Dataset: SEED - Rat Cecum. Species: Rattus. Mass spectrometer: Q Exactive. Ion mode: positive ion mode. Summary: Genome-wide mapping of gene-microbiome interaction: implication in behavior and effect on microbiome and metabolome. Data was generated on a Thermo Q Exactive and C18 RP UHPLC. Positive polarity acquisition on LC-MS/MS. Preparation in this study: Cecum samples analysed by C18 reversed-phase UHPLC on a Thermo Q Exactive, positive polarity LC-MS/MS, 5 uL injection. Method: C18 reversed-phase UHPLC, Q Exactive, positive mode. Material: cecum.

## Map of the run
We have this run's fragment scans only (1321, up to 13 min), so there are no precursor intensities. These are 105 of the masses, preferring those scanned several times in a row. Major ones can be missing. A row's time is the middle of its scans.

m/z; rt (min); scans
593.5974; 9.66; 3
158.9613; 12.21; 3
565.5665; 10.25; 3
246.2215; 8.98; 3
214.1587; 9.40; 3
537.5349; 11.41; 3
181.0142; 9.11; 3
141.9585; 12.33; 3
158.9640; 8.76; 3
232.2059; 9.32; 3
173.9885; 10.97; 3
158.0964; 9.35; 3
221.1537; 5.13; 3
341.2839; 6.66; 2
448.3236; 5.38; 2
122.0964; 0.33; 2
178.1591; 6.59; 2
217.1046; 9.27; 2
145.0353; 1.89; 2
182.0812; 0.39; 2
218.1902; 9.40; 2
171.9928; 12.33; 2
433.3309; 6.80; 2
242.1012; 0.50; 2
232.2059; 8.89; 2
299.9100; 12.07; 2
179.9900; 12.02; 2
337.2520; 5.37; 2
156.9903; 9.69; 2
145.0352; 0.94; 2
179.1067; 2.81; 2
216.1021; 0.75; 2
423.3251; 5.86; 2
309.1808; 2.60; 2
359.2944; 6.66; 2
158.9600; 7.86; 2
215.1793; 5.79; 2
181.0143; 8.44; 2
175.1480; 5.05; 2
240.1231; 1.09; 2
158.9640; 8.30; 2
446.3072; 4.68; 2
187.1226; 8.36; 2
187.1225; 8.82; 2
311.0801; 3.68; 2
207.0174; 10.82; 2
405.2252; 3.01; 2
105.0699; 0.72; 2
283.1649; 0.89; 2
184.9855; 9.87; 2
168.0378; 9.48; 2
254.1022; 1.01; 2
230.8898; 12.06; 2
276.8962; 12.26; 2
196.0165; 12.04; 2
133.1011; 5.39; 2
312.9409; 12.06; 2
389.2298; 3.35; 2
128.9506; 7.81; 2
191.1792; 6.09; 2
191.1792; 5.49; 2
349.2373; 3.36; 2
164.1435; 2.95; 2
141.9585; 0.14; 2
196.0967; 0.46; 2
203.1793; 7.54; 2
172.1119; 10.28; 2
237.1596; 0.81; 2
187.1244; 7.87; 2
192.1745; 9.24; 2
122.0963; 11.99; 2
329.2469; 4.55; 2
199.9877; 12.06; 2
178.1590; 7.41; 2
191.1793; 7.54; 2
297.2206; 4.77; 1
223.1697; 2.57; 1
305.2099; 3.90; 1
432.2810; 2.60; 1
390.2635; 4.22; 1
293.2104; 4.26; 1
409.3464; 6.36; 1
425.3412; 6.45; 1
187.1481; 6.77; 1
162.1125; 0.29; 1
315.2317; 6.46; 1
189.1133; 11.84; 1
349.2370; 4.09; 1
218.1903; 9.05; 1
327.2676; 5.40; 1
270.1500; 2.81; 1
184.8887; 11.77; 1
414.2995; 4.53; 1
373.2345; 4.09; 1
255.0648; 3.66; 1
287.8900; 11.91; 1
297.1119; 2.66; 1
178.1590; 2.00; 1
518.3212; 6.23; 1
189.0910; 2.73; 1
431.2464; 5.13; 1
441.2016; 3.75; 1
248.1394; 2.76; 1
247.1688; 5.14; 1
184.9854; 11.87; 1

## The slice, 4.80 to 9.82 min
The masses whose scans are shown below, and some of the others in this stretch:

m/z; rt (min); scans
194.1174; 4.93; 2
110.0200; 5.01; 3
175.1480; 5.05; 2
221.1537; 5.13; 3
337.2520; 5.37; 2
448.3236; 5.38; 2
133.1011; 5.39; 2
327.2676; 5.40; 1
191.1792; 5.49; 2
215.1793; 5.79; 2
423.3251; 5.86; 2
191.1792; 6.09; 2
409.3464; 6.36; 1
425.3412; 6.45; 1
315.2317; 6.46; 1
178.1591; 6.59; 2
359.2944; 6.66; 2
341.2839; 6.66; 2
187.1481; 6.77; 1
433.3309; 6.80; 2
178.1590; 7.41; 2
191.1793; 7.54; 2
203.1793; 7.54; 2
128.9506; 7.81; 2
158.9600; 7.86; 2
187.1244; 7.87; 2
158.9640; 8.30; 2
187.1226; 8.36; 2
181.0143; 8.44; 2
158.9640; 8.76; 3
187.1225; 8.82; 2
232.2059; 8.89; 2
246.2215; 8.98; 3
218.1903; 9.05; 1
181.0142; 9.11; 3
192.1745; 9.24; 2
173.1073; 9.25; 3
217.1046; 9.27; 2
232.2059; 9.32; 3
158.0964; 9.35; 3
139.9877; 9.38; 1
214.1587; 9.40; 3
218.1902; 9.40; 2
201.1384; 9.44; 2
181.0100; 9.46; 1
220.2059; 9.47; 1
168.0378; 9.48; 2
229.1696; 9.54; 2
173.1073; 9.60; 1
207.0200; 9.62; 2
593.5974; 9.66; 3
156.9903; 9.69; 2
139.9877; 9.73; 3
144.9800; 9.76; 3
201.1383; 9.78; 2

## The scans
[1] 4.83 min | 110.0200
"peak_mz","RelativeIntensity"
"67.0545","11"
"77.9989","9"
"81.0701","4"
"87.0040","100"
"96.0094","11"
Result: Likely inorganic or metal-containing ion. A better scan would help confirm this.

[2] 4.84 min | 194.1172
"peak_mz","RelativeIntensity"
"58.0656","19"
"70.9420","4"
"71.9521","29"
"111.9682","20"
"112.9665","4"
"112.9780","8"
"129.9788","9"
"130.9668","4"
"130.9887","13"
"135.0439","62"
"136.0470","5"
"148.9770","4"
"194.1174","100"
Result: Likely formula C11H16NO2 ([M]+, ion C11H16NO2+).
Fragment ions: m/z 58.0656 C3H8N+ (C8H8O2 lost); m/z 135.0439 C8H7O2+ (C3H9N lost); m/z 194.1174 precursor
Chance of each structure for C11H16NO2 [M]+: (4-carboxyphenyl)methyl-trimethylazanium, C[N+](C)(C)Cc1ccc(C(=O)O)cc1: 0.48; (3-carboxyphenyl)methyl-trimethylazanium, C[N+](C)(C)Cc1cccc(C(=O)O)c1: 0.03; none of these: 0.49

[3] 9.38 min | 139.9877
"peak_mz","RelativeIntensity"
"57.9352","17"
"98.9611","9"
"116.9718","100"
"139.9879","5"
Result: Likely inorganic or metal-containing ion.

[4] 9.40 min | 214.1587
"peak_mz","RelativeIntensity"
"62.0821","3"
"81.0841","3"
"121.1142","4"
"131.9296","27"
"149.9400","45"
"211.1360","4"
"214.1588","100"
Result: Likely inorganic or metal-containing ion. A better scan would help confirm this.

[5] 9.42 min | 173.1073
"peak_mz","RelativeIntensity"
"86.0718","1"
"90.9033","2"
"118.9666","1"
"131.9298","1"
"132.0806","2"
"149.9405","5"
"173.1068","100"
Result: Likely inorganic or metal-containing ion.

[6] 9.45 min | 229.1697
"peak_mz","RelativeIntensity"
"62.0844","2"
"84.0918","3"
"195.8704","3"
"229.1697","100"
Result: Ion formula probably C15H21N2+. A better scan would help confirm this.

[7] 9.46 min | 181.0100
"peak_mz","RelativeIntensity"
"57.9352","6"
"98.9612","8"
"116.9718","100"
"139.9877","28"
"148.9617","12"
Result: Likely inorganic or metal-containing ion.

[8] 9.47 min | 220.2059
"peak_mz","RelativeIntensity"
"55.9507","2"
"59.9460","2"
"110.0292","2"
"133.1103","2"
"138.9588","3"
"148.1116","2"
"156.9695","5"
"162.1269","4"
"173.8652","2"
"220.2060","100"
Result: Ion formula probably C15H26N+.

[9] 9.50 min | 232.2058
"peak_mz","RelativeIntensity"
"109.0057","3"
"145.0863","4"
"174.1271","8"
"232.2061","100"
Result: Likely formula C16H25N ([M+H]+, ion C16H26N+).
Fragment ions: m/z 174.1271 C12H16N+ (C4H10 lost); m/z 232.2061 precursor

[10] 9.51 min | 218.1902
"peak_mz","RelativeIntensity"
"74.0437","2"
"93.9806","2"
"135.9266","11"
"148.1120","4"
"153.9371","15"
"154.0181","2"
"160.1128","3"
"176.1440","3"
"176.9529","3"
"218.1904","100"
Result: Ion formula probably C15H24N+. A better scan would help confirm this.

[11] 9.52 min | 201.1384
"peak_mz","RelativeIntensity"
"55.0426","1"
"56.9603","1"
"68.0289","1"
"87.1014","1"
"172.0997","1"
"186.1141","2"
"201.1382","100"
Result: Likely formula C13H16N2 ([M+H]+, ion C13H17N2+).
Fragment ions: m/z 172.0997 C11H12N2+•; m/z 186.1141 C12H14N2+•; m/z 201.1382 precursor
Chance of each structure for C13H16N2 [M+H]+: 6-ethyl-1-propan-2-yl-2,7-naphthyridine, CCc1cc2ccnc(C(C)C)c2cn1: 0.11; 3-ethyl-2,4-dimethyl-5-(1H-pyrrol-2-ylmethylidene)pyrrole, CCC1=C(C)C(=Cc2ccc[nH]2)N=C1C: 0.05; none of these: 0.84

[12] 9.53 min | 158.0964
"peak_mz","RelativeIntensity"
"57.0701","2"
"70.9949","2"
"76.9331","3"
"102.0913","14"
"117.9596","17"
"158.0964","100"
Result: Likely inorganic or metal-containing ion. A better scan would help confirm this.

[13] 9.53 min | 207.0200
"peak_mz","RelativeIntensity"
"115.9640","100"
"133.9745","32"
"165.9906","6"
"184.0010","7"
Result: Likely inorganic or metal-containing ion. A better scan would help confirm this.

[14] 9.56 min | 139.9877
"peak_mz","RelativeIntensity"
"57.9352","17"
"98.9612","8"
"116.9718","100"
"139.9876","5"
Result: Likely inorganic or metal-containing ion.

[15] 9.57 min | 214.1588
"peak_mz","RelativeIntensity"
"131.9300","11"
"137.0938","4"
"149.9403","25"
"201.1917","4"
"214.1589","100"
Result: Likely inorganic or metal-containing ion. A better scan would help confirm this.

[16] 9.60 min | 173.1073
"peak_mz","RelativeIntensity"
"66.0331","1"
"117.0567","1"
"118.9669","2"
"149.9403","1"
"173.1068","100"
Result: Ion formula probably C11H13N2+. A better scan would help confirm this.

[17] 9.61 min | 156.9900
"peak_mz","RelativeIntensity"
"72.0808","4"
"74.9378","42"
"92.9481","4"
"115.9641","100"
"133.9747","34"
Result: Likely inorganic or metal-containing ion.

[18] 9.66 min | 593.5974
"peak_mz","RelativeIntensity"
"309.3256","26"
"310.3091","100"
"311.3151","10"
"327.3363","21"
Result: [M+H]+ of C38H76N2O2; probably CCCCCCCCCCCCCCCCCC(=O)NCCNC(=O)CCCCCCCCCCCCCCCCC or a near isomer.
Fragment ions: m/z 309.3256 C20H41N2+; m/z 310.3091 C20H40NO+; m/z 327.3363 C20H43N2O+

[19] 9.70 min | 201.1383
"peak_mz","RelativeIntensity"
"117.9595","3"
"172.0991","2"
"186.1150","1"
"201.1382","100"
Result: Likely formula C13H16N2 ([M+H]+, ion C13H17N2+).
Fragment ions: m/z 172.0991 C11H12N2+•; m/z 186.1150 C12H14N2+•; m/z 201.1382 precursor

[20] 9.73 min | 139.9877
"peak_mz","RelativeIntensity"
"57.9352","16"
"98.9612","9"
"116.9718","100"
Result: Likely inorganic or metal-containing ion.

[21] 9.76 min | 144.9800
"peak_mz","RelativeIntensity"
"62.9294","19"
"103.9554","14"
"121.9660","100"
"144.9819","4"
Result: Likely inorganic or metal-containing ion. A better scan would help confirm this.

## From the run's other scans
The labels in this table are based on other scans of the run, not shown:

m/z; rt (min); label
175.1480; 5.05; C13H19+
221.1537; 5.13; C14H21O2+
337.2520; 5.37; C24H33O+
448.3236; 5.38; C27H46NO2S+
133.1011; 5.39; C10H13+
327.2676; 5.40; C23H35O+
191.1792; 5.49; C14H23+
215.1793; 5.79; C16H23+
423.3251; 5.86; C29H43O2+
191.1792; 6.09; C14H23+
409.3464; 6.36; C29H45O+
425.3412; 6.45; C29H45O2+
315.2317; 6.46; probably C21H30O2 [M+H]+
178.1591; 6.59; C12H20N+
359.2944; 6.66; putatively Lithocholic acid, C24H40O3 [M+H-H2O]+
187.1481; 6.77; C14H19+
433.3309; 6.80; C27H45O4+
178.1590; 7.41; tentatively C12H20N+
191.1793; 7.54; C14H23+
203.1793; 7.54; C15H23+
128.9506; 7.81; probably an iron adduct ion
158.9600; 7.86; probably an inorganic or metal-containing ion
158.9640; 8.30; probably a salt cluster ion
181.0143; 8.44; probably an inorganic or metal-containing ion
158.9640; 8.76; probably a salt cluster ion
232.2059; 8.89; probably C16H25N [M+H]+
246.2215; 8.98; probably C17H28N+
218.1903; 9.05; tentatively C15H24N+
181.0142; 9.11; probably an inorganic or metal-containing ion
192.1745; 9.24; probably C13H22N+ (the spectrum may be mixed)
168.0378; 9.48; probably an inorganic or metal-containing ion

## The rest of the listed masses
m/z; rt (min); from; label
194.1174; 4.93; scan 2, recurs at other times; probably C11H16NO2 [M]+ (perhaps background, or a peak's tail)
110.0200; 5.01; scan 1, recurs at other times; probably an inorganic or metal-containing ion (perhaps background, or a peak's tail)
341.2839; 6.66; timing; probably [M+H-2H2O]+ of the molecule that gives 359.2944 (putatively Lithocholic acid)
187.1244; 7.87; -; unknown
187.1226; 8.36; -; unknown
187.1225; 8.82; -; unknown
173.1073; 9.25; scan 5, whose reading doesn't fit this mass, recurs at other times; unknown (perhaps background, or a peak's tail)
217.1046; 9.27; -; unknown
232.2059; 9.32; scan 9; probably C16H25N [M+H]+
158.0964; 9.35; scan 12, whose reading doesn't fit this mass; unknown
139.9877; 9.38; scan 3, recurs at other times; probably an inorganic or metal-containing ion (perhaps background, or a peak's tail)
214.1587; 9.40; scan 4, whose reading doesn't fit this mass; unknown
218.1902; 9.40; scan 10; tentatively C15H24N+
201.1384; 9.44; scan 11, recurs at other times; probably C13H16N2 [M+H]+ (perhaps background, or a peak's tail)
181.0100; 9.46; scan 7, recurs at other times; probably an inorganic or metal-containing ion (perhaps background, or a peak's tail)
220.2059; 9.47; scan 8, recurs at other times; tentatively C15H26N+ (perhaps background, or a peak's tail)
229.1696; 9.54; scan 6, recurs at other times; tentatively C15H21N2+ (perhaps background, or a peak's tail)
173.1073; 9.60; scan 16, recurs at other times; tentatively C11H13N2+ (perhaps background, or a peak's tail)
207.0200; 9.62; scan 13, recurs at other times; probably an inorganic or metal-containing ion (perhaps background, or a peak's tail)
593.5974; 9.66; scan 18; likely CCCCCCCCCCCCCCCCCC(=O)NCCNC(=O)CCCCCCCCCCCCCCCCC or an isomer, C38H76N2O2 [M+H]+, usually a lab contaminant
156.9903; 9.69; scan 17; probably an inorganic or metal-containing ion
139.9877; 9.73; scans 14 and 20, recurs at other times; probably an inorganic or metal-containing ion (perhaps background, or a peak's tail)
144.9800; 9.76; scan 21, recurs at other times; probably an inorganic or metal-containing ion (perhaps background, or a peak's tail)
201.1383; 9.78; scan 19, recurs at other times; probably C13H16N2 [M+H]+ (perhaps background, or a peak's tail)

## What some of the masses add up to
- At 6.66 min, 2 masses probably come from one molecule, putatively Lithocholic acid (C24H40O3): 359.2944 [M+H-H2O]+ and 341.2839 [M+H-2H2O]+.